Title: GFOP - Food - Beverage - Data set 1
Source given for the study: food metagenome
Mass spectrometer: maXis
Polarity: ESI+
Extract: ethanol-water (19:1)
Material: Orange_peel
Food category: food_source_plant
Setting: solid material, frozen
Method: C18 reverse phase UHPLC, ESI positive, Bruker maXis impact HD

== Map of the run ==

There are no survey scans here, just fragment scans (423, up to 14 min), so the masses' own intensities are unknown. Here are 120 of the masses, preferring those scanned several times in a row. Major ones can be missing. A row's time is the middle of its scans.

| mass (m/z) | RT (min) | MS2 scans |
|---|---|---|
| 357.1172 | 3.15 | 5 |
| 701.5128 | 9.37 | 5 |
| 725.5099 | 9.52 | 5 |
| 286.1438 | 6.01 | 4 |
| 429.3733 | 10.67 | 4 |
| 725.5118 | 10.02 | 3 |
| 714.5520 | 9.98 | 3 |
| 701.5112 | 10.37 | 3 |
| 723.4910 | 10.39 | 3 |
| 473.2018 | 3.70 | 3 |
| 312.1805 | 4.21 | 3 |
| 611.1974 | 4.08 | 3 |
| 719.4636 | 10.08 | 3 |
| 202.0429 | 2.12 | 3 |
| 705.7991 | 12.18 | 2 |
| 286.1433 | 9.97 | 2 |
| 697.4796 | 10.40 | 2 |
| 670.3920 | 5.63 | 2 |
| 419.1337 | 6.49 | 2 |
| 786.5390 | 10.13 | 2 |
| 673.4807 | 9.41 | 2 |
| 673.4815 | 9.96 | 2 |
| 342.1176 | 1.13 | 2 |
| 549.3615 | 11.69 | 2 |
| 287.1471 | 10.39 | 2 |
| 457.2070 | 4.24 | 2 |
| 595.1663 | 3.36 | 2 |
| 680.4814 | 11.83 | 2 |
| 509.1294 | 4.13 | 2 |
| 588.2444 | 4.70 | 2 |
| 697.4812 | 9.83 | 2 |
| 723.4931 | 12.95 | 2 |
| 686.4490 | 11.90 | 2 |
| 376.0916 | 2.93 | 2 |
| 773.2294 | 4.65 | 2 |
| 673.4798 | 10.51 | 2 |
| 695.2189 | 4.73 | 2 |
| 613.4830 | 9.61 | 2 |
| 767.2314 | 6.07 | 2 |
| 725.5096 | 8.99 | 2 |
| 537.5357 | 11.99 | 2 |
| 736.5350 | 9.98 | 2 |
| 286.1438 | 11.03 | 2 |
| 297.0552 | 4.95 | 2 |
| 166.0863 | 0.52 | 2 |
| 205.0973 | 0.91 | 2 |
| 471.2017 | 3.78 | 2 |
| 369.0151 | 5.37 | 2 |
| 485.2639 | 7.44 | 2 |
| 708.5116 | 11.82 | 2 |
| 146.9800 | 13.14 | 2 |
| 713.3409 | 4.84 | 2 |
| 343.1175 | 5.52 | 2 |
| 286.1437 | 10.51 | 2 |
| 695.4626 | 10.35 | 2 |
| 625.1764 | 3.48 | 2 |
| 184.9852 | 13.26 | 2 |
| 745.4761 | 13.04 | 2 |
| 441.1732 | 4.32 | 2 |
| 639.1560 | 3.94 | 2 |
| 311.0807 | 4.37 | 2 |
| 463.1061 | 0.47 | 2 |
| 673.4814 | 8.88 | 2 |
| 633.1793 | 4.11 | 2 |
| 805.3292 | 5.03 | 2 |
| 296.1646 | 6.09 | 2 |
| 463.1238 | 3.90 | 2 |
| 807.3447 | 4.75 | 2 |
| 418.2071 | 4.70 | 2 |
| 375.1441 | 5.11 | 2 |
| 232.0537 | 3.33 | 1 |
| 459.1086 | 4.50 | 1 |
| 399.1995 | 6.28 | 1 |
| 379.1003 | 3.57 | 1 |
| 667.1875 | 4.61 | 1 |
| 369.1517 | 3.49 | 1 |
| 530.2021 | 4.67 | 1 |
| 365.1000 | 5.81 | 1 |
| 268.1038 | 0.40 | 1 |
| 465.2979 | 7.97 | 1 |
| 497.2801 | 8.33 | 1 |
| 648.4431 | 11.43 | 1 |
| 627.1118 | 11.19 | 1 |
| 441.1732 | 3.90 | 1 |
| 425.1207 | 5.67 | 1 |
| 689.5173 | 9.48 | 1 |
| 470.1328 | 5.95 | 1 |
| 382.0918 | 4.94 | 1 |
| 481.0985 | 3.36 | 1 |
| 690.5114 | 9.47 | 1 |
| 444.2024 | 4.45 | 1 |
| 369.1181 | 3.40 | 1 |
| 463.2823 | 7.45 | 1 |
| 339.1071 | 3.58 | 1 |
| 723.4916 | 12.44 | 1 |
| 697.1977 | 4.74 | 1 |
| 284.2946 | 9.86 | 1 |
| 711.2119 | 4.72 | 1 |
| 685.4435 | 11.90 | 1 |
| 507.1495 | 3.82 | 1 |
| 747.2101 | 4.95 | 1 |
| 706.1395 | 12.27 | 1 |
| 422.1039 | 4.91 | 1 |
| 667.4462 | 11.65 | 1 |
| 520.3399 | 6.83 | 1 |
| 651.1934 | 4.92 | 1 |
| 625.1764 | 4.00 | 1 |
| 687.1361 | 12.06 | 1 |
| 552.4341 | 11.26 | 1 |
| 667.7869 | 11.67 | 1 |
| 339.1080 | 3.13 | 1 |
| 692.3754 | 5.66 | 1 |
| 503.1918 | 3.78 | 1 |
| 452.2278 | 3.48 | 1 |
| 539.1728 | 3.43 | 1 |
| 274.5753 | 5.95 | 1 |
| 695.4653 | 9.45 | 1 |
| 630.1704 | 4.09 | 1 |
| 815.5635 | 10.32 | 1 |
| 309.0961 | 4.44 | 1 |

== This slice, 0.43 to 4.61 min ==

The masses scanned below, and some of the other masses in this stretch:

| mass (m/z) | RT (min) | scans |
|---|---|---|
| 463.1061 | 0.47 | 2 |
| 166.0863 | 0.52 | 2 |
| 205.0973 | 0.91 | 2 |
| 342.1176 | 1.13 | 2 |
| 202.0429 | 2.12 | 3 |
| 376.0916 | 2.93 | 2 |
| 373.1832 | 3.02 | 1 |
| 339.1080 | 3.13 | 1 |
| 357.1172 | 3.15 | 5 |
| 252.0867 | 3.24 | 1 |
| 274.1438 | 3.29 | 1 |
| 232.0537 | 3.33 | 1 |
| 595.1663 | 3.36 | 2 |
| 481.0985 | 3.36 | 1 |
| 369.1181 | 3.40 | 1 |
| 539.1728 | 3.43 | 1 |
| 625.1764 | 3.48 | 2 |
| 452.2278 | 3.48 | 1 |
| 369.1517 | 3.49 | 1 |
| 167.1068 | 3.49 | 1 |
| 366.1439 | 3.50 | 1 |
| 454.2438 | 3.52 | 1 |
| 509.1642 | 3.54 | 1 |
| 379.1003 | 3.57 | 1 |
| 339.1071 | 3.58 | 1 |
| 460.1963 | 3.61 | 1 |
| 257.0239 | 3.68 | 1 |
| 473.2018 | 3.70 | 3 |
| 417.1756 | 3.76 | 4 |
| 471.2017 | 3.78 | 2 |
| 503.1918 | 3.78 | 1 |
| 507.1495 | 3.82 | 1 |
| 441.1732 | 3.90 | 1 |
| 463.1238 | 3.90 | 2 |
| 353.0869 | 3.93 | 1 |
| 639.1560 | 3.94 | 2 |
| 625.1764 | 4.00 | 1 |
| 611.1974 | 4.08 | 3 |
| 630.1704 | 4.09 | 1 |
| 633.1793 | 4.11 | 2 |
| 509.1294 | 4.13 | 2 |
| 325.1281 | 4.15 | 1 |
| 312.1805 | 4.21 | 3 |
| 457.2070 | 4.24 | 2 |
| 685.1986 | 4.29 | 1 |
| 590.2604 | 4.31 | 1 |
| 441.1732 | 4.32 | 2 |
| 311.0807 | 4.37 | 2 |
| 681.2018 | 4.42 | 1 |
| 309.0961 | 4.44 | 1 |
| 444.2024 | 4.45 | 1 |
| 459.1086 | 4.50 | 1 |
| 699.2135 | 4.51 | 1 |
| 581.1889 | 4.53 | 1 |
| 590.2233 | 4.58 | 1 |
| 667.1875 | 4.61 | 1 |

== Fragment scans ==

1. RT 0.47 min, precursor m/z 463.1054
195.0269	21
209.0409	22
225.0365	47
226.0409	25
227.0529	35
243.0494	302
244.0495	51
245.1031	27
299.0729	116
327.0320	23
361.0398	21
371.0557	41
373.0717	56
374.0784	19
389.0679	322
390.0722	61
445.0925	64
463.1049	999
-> Ion formula probably C16H24NaO14+.
Annotated peaks: 195.0269 C7H8NaO5+; 225.0365 C8H10NaO6+; 227.0529 C8H12NaO6+; 243.0494 C10H11O7+; 299.0729 C11H16NaO8+; 327.0320 C11H12NaO10+; 361.0398 C13H13O12+; 389.0679 C13H18NaO12+ (C3H6O2 lost); 463.1049 precursor

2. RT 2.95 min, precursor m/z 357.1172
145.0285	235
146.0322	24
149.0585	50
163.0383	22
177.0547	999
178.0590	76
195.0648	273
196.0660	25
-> Mass differences fit C6H10O5 to 195.0648, C6H12O6 to 177.0547. Formula candidates: C10H22N4O8P+, score 0.09; C15H18N4NaO5+, score 0.08. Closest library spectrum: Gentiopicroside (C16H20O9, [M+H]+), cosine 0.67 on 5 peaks; too weak to name it.

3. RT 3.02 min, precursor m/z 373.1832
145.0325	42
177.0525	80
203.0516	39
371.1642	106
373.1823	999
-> Ion formula C16H30NaO8+; adduct and structure open. Another ion of the same compound would help confirm this.

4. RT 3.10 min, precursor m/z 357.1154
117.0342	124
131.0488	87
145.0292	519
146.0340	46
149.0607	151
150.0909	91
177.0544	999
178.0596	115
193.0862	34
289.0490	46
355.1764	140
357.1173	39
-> Likely formula C14H22O9 ([M+Na]+, ion C14H22NaO9+). This scan alone may not settle the call.
Annotated peaks: 117.0342 C8H5O+; 131.0488 C9H7O+; 145.0292 C9H5O2+; 149.0607 C9H9O2+; 177.0544 C10H9O3+; 357.1173 precursor

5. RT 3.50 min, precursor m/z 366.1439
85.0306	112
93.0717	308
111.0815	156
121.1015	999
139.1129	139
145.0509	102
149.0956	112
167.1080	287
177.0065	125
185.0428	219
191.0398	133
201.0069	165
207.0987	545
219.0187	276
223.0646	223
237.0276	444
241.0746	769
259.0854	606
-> Low-mass fragments fit 145.0509 C7H5N4+, 121.1015 C9H13+.

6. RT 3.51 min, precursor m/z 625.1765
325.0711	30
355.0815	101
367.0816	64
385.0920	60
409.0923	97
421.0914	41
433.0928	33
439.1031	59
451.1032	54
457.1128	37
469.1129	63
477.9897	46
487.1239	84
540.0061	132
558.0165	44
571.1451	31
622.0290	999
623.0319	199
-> Ion formula C28H33O16+; adduct and structure open. Much of the strong signal is not assigned to this ion.

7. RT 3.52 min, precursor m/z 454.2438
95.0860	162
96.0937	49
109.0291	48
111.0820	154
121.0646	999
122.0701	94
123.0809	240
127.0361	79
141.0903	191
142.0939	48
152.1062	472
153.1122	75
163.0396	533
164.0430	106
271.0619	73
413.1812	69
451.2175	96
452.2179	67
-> Low-mass fragments fit 123.0809 C8H11O+, 121.0646 C8H9O+, 95.0860 C7H11+.

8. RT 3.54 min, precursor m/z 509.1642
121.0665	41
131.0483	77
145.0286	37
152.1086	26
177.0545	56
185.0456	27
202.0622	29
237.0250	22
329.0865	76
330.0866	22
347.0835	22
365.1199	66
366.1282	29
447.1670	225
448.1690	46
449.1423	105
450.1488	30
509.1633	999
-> Ion formula probably C22H30NaO12+. Another ion of the same compound would help confirm this.
Annotated peaks: 131.0483 C9H7O+; 145.0286 C9H5O2+; 177.0545 C10H9O3+; 202.0622 C12H10O3+•; 237.0250 C7H9O9+; 329.0865 C14H17O9+; 365.1199 C16H22NaO8+; 366.1282 C16H23NaO8+•; 449.1423 C20H26NaO10+ (C2H4O2 lost); 450.1488 C20H27NaO10+•; 509.1633 precursor

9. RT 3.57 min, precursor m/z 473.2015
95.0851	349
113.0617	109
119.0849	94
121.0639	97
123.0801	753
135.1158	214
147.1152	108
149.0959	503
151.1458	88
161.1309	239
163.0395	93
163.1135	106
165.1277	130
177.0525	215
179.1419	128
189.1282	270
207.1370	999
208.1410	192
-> Ion formula C22H33O11+; adduct and structure open. This scan alone may not settle the call.

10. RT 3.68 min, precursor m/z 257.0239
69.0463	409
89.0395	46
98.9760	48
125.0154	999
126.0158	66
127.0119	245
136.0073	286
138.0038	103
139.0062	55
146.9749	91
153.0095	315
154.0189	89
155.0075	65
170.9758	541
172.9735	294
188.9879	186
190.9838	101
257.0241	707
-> [M+H]+ of C11H10Cl2N2O; best candidate, uncertain: 1-(2,4-dichlorophenyl)-2-imidazol-1-ylethanol, OC(Cn1ccnc1)c1ccc(Cl)cc1Cl.
Annotated peaks: 89.0395 C7H5+; 98.9760 C2H5Cl2+; 125.0154 C7H6Cl+; 136.0073 C8H5Cl+•; 139.0062 C6H4ClN2+; 153.0095 C8H6ClO+; 170.9758 C8H5Cl2+ (C3H6N2O lost); 257.0241 precursor
Possible structures for C11H10Cl2N2O [M+H]+ (probability): 68% 1-(2,4-dichlorophenyl)-2-imidazol-1-ylethanol, OC(Cn1ccnc1)c1ccc(Cl)cc1Cl; 32% other

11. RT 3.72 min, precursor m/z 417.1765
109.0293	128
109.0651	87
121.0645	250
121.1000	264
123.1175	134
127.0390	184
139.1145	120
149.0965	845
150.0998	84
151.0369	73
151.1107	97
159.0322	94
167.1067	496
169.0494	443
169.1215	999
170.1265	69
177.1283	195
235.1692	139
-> Likely formula C19H28O10 ([M+H]+, ion C19H29O10+). This scan alone may not settle the call.
Annotated peaks: 109.0293 C6H5O2+; 109.0651 C7H9O+; 121.0645 C8H9O+; 123.1175 C9H15+; 127.0390 C6H7O3+; 149.0965 C10H13O+; 167.1067 C10H15O2+; 169.0494 C8H9O4+; 169.1215 C10H17O2+; 177.1283 C12H17O+; 235.1692 C15H23O2+

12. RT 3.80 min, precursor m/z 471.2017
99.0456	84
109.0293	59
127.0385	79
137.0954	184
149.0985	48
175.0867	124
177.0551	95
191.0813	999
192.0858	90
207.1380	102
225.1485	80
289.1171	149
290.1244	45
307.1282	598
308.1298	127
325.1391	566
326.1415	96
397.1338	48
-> Ion formula C26H31O8+; adduct and structure open. This scan alone may not settle the call. Much of the strong signal is not assigned to this ion.

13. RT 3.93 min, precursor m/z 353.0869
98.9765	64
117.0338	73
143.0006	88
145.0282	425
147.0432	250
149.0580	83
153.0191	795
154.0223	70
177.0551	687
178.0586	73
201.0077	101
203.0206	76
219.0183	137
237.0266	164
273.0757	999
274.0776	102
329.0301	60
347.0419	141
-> Likely formula C16H16O9 ([M+H]+, ion C16H17O9+).
Annotated peaks: 117.0338 C8H5O+; 145.0282 C9H5O2+; 147.0432 C9H7O2+; 153.0191 C7H5O4+; 177.0551 C10H9O3+; 273.0757 C15H13O5+ (CH4O4 lost)

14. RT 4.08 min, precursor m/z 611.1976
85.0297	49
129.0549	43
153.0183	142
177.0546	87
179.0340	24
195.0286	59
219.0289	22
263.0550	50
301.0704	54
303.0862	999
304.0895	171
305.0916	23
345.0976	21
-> [M+H]+ of C28H34O15; a weak lead is Hesperidin, COc1ccc(C2CC(=O)c3c(O)cc(OC4OC(COC5OC(C)C(O)C(O)C5O)C(O)C(O)C4O)cc3O2)cc1O or something close to it.
Annotated peaks: 129.0549 C6H9O3+; 153.0183 C7H5O4+; 177.0546 C10H9O3+; 195.0286 C9H7O5+; 263.0550 C13H11O6+; 301.0704 C16H13O6+; 303.0862 C16H15O6+

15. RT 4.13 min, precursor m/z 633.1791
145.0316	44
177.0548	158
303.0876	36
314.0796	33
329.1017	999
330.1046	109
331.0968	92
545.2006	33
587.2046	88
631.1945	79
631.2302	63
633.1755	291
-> Appears at about the same time as scan 14, and the two masses fit one molecule, C28H34O15, as [M+H]+ there and [M+Na]+ here. [M+Na]+ of C28H34O15; a weak lead is Hesperidin, COc1ccc(C2CC(=O)c3c(O)cc(OC4OC(COC5OC(C)C(O)C(O)C5O)C(O)C(O)C4O)cc3O2)cc1O or something close to it.
Annotated peaks: 177.0548 C10H9O3+; 329.1017 C18H17O6+; 331.0968 C21H15O4+; 633.1755 precursor
Possible structures for C28H34O15 [M+Na]+ (probability): 13% Hesperidin, COc1ccc(C2CC(=O)c3c(O)cc(OC4OC(COC5OC(C)C(O)C(O)C5O)C(O)C(O)C4O)cc3O2)cc1O; 87% other

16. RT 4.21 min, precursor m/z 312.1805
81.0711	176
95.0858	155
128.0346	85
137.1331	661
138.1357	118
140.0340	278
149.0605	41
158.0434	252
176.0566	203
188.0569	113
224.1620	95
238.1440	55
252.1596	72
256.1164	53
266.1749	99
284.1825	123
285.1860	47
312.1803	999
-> Likely formula C16H25NO5 ([M+H]+, ion C16H26NO5+).
Annotated peaks: 95.0858 C7H11+; 128.0346 C5H6NO3+; 137.1331 C10H17+; 140.0340 C6H6NO3+; 149.0605 C9H9O2+; 238.1440 C13H20NO3+ (C3H6O2 lost); 252.1596 C14H22NO3+ (C2H4O2 lost); 266.1749 C15H24NO3+ (CH2O2 lost); 312.1803 precursor

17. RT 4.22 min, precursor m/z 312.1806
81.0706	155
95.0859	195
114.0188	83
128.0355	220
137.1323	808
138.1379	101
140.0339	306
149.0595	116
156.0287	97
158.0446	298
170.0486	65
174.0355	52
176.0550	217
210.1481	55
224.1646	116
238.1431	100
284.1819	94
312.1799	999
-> Likely formula C16H25NO5 ([M+H]+, ion C16H26NO5+).
Annotated peaks: 81.0706 C6H9+; 95.0859 C7H11+; 114.0188 C4H4NO3+; 137.1323 C10H17+; 140.0339 C6H6NO3+; 149.0595 C9H9O2+; 156.0287 C6H6NO4+; 158.0446 C6H8NO4+; 176.0550 C6H10NO5+; 210.1481 C12H20NO2+; 224.1646 C13H22NO2+ (C3H4O3 lost); 238.1431 C13H20NO3+ (C3H6O2 lost); 312.1799 precursor

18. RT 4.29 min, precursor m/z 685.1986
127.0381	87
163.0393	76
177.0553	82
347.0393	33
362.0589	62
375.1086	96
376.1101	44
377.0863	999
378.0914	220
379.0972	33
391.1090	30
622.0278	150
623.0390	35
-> Likely formula C30H36O18 ([M+H]+, ion C30H37O18+).
Annotated peaks: 127.0381 C6H7O3+; 163.0393 C9H7O3+; 177.0553 C10H9O3+; 375.1086 C19H19O8+; 377.0863 C18H17O9+
Possible structures for C30H36O18 [M+H]+ (probability): 13% COc1cc(-c2oc3c(OC)c(O)c(OC)c(O)c3c(=O)c2OC2OC(CO)C(O)C(O)C2OC2OC(C)C(O)C(O)C2O)ccc1O; 87% other

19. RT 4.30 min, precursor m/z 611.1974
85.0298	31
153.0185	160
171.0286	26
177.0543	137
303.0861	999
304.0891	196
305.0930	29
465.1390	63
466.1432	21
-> [M+H]+ of C28H34O15; a weak lead is Hesperidin, COc1ccc(C2CC(=O)c3c(O)cc(OC4OC(COC5OC(C)C(O)C(O)C5O)C(O)C(O)C4O)cc3O2)cc1O or something close to it.
Annotated peaks: 153.0185 C7H5O4+; 177.0543 C10H9O3+; 303.0861 C16H15O6+; 465.1390 C22H25O11+

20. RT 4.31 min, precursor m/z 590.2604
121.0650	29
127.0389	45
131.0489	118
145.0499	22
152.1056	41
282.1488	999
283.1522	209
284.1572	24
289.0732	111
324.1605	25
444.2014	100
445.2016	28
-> Ion formula probably C30H40NO11+.
Annotated peaks: 127.0389 C6H7O3+; 131.0489 C9H7O+; 282.1488 C18H20NO2+; 289.0732 C18H11NO3+•; 444.2014 C24H30NO7+

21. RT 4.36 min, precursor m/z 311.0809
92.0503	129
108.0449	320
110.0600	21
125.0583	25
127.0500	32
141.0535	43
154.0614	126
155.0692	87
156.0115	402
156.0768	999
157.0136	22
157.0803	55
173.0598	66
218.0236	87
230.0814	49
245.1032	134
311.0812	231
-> Likely Sulfadimethoxine, COc1cc(NS(=O)(=O)c2ccc(N)cc2)nc(OC)n1 (C12H14N4O4S, [M+H]+). Likely class: Benzene and substituted derivatives.
Annotated peaks: 92.0503 C6H6N+ (piece *c1ccc(N)cc1); 108.0449 C6H6NO+; 154.0614 C6H8N3O2+ (piece *Nc1cc(OC)nc(OC)n1); 156.0115 C6H6NO2S+ (piece *S(=O)(=O)c1ccc(N)cc1); 156.0768 C6H10N3O2+ (piece *Nc1cc(OC)nc(OC)n1); 218.0236 C6H8N3O4S+ (piece *S(=O)(=O)Nc1cc(OC)nc(OC)n1); 245.1032 C12H13N4O2+ (H2O2S lost); 311.0812 precursor
Possible structures for C12H14N4O4S [M+H]+ (probability): 79% Sulfadimethoxine, COc1cc(NS(=O)(=O)c2ccc(N)cc2)nc(OC)n1; 9% sulphamoprine, COc1cc(OC)nc(NS(=O)(=O)c2ccc(N)cc2)n1; 5% Sulfadoxine, COc1ncnc(NS(=O)(=O)c2ccc(N)cc2)c1OC; 7% other

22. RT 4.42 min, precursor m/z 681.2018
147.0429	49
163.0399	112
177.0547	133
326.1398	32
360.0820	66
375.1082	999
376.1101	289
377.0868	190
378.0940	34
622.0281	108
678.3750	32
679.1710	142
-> Ion formula probably C31H37O17+.
Annotated peaks: 163.0399 C9H7O3+; 177.0547 C10H9O3+; 375.1082 C19H19O8+; 377.0868 C18H17O9+

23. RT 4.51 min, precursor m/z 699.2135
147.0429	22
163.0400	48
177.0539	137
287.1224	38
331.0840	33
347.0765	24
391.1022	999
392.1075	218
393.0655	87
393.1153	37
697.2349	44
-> [M+H]+ of C31H38O18; a weak lead is CC1OC(OCC2OC(Oc3c(-c4ccc(OCCO)c(O)c4)oc4cc(OCCO)cc(O)c4c3=O)C(O)C(O)C2O)C(O)C(O)C1O or something close to it. Likely class: Flavonoids.
Annotated peaks: 177.0539 C10H9O3+; 391.1022 C19H19O9+; 393.0655 C14H17O13+
Possible structures for C31H38O18 [M+H]+ (probability): 38% CC1OC(OCC2OC(Oc3c(-c4ccc(OCCO)c(O)c4)oc4cc(OCCO)cc(O)c4c3=O)C(O)C(O)C2O)C(O)C(O)C1O; 15% CC1OC(OCC2OC(Oc3c(-c4ccc(O)c(OCCO)c4)oc4cc(OCCO)cc(O)c4c3=O)C(O)C(O)C2O)C(O)C(O)C1O; 12% CC1OC(OCC2OC(Oc3c(-c4ccc(OCCO)c(OCCO)c4)oc4cc(O)cc(O)c4c3=O)C(O)C(O)C2O)C(O)C(O)C1O; 7% CC1OC(OCC2OC(Oc3c(-c4ccc(O)c(OCCO)c4)oc4cc(O)cc(OCCO)c4c3=O)C(O)C(O)C2O)C(O)C(O)C1O; 7% CC1OC(OCC2OC(Oc3c(-c4ccc(O)c(O)c4)oc4cc(OCCO)cc(OCCO)c4c3=O)C(O)C(O)C2O)C(O)C(O)C1O; 21% other

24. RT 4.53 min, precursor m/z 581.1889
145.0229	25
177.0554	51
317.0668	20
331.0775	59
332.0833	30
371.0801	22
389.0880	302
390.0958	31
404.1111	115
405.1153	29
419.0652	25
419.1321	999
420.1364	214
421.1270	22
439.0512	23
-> [M+H]+ of C27H32O14; a weak lead is COc1ccc(-c2oc3c(OC)c(OC)c(OC)c(OC)c3c(=O)c2OC2OC(CO)C(O)C(O)C2O)cc1OC or something close to it. Likely class: Flavonoids.
Annotated peaks: 177.0554 C10H9O3+; 389.0880 C19H17O9+; 404.1111 C20H20O9+•; 419.1321 C21H23O9+
Possible structures for C27H32O14 [M+H]+ (probability): 11% COc1ccc(-c2oc3c(OC)c(OC)c(OC)c(OC)c3c(=O)c2OC2OC(CO)C(O)C(O)C2O)cc1OC; 89% other

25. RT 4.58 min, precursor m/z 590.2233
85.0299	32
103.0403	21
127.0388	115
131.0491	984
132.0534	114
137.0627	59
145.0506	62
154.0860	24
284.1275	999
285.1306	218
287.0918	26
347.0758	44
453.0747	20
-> Ion formula probably C29H36NO12+.
Annotated peaks: 127.0388 C6H7O3+; 131.0491 C9H7O+; 284.1275 C17H18NO3+; 347.0758 C17H15O8+

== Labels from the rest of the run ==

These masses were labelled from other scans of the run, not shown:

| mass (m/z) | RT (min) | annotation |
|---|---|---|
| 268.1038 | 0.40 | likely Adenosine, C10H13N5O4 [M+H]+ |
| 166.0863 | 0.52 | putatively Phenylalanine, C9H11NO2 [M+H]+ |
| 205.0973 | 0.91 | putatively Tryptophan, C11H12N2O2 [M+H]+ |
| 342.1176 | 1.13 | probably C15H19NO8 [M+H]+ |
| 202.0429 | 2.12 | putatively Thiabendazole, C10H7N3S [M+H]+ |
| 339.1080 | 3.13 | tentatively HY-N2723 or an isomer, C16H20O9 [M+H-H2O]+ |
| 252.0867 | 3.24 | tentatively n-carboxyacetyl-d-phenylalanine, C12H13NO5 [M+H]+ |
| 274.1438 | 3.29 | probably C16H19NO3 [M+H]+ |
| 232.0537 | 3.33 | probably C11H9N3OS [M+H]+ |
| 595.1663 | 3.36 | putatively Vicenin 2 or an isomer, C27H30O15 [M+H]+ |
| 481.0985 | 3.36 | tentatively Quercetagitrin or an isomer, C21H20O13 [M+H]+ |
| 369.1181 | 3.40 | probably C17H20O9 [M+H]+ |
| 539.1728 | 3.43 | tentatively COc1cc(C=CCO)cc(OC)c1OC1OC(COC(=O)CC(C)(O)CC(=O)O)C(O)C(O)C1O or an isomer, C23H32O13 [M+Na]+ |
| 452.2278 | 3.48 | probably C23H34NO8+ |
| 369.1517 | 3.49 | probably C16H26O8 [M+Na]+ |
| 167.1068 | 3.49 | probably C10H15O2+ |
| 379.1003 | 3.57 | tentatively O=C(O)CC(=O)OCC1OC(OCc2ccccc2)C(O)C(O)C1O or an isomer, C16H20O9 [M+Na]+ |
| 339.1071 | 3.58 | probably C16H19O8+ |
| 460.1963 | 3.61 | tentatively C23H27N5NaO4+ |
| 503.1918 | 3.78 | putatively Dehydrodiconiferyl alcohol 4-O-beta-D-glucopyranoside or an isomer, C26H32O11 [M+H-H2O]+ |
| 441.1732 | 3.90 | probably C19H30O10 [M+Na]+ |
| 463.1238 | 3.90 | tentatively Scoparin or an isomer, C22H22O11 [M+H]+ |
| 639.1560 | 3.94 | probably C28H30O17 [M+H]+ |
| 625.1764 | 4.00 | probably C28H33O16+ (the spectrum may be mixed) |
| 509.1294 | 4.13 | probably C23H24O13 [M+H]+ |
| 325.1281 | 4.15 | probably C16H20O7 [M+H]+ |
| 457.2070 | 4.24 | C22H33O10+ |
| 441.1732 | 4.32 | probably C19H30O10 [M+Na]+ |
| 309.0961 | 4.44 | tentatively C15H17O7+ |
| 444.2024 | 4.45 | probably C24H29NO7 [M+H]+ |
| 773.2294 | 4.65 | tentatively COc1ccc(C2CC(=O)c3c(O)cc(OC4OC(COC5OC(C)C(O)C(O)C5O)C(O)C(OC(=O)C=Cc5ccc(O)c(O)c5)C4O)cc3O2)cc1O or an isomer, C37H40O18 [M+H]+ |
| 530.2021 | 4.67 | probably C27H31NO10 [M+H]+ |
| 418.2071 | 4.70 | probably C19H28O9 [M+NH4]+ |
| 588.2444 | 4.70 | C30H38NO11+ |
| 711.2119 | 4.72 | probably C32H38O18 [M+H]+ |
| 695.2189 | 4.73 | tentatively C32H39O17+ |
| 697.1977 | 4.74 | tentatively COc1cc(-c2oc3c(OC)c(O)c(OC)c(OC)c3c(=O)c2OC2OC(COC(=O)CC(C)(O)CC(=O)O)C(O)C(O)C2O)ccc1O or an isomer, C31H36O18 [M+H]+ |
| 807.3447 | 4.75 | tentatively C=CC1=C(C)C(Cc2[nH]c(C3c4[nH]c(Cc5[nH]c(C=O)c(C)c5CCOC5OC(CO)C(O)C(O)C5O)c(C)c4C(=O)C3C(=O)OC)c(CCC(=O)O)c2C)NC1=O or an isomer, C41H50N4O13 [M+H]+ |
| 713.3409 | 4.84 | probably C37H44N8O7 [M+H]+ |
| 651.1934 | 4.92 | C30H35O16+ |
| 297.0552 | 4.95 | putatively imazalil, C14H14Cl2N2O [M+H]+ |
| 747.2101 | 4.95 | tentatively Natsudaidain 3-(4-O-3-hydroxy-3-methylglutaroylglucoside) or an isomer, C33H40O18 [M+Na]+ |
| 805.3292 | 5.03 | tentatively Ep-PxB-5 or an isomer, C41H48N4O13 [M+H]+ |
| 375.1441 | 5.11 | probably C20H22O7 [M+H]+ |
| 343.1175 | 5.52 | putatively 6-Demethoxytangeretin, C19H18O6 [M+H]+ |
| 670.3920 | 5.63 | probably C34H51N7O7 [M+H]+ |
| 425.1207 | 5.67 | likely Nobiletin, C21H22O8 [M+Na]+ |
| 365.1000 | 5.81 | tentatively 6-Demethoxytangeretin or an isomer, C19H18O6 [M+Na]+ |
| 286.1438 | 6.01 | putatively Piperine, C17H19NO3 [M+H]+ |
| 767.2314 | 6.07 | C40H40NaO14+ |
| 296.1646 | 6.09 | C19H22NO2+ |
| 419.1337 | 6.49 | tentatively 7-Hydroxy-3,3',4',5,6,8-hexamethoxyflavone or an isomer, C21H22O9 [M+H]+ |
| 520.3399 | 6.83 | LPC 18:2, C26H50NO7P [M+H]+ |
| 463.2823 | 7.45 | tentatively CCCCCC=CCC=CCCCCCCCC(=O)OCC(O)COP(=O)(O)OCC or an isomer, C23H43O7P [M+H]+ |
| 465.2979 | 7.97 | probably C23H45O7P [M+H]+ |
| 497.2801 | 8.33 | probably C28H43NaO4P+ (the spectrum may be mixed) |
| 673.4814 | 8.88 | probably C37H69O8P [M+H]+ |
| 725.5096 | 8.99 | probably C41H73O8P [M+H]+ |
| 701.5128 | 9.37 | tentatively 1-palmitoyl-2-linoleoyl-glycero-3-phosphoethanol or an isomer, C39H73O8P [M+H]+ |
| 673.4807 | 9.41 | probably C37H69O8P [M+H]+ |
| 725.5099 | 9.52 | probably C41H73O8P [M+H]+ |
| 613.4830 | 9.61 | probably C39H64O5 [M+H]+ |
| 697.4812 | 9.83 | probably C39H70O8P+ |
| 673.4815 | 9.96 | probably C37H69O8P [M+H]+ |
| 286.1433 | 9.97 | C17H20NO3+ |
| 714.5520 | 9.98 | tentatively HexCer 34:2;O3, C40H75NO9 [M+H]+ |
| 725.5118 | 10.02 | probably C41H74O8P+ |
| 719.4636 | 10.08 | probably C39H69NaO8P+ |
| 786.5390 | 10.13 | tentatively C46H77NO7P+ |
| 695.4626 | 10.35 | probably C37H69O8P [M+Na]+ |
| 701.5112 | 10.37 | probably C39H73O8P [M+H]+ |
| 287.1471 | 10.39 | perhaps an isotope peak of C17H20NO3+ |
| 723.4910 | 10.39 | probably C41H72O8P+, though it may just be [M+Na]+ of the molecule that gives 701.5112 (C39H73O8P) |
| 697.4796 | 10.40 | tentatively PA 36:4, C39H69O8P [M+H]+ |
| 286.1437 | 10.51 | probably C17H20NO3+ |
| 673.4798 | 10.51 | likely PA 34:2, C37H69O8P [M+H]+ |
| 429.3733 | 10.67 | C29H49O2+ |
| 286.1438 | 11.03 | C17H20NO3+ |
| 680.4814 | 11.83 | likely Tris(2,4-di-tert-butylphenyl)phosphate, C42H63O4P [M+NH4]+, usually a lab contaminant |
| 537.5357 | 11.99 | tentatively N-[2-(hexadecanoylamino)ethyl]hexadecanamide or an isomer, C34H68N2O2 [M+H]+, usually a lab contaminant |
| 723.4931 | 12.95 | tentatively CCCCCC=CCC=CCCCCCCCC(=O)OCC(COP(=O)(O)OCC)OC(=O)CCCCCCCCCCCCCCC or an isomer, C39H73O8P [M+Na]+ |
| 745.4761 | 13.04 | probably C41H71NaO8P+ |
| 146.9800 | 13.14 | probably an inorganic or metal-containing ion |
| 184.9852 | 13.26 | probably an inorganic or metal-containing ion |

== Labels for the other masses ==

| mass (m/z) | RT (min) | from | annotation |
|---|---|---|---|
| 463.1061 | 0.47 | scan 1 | tentatively C16H24NaO14+ |
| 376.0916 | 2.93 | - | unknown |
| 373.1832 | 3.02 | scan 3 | probably C16H30NaO8+ |
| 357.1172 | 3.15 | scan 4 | probably C14H22O9 [M+Na]+ |
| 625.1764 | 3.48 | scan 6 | probably C28H33O16+ (the spectrum may be mixed) |
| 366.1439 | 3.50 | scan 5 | unknown |
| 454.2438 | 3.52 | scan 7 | unknown |
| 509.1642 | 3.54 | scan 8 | tentatively C22H30NaO12+ |
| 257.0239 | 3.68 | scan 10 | tentatively 1-(2,4-dichlorophenyl)-2-imidazol-1-ylethanol, C11H10Cl2N2O [M+H]+ |
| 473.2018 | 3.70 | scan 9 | probably C22H33O11+ |
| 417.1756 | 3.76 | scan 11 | probably C19H28O10 [M+H]+ |
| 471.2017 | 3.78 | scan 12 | probably C26H31O8+ (the spectrum may be mixed) |
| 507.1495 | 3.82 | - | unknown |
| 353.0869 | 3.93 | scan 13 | probably C16H16O9 [M+H]+ |
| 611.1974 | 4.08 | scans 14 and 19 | tentatively Hesperidin or an isomer, C28H34O15 [M+H]+ |
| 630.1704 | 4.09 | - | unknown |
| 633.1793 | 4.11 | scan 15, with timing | probably [M+Na]+ of the molecule that gives 611.1974 (tentatively Hesperidin or an isomer) |
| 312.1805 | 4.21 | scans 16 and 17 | probably C16H25NO5 [M+H]+ |
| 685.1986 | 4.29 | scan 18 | probably C30H36O18 [M+H]+ |
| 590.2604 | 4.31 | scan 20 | tentatively C30H40NO11+ |
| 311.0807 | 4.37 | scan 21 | likely Sulfadimethoxine, C12H14N4O4S [M+H]+, often an added standard |
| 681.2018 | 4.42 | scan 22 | tentatively C31H37O17+ |
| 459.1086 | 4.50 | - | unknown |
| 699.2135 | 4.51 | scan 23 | tentatively CC1OC(OCC2OC(Oc3c(-c4ccc(OCCO)c(O)c4)oc4cc(OCCO)cc(O)c4c3=O)C(O)C(O)C2O)C(O)C(O)C1O or an isomer, C31H38O18 [M+H]+ |
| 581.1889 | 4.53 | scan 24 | tentatively COc1ccc(-c2oc3c(OC)c(OC)c(OC)c(OC)c3c(=O)c2OC2OC(CO)C(O)C(O)C2O)cc1OC or an isomer, C27H32O14 [M+H]+ |
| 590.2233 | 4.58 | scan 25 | tentatively C29H36NO12+ |
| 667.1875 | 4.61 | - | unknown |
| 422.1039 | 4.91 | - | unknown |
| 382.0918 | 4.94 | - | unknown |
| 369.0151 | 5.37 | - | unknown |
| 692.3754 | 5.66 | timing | probably [M+Na]+ of the molecule that gives 670.3920 (C34H51N7O7) |
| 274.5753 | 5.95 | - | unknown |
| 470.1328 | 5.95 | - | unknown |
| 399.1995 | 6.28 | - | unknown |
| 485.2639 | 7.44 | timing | probably [M+Na]+ of the molecule that gives 463.2823 (tentatively CCCCCC=CCC=CCCCCCCCC(=O)OCC(O)COP(=O)(O)OCC or an isomer) |
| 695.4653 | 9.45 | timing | probably [M+Na]+ of the molecule that gives 673.4807 (C37H69O8P) |
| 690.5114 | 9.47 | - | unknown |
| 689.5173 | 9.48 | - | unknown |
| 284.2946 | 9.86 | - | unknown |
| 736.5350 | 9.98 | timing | probably [M+Na]+ of the molecule that gives 714.5520 (tentatively HexCer 34:2;O3) |
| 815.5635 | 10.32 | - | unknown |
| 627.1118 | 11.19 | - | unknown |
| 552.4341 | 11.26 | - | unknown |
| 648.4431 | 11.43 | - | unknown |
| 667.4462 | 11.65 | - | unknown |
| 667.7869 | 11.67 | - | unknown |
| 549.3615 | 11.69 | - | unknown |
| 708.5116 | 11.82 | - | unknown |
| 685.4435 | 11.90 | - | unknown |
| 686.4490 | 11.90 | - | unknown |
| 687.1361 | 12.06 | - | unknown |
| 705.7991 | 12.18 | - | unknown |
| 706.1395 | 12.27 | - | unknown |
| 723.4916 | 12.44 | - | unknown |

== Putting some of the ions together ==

- At 4.08 min, 2 masses probably come from one molecule, tentatively Hesperidin or an isomer (C28H34O15): 611.1974 [M+H]+ and 633.1793 [M+Na]+.
- At 5.63 min, 2 masses probably come from one molecule, C34H51N7O7: 670.3920 [M+H]+ and 692.3754 [M+Na]+.
- At 7.45 min, 2 masses probably come from one molecule, tentatively CCCCCC=CCC=CCCCCCCCC(=O)OCC(O)COP(=O)(O)OCC or an isomer (C23H43O7P): 463.2823 [M+H]+ and 485.2639 [M+Na]+.
- At 9.41 min, 2 masses probably come from one molecule, C37H69O8P: 673.4807 [M+H]+ and 695.4653 [M+Na]+.
- At 9.98 min, 2 masses probably come from one molecule, tentatively HexCer 34:2;O3 (C40H75NO9): 714.5520 [M+H]+ and 736.5350 [M+Na]+.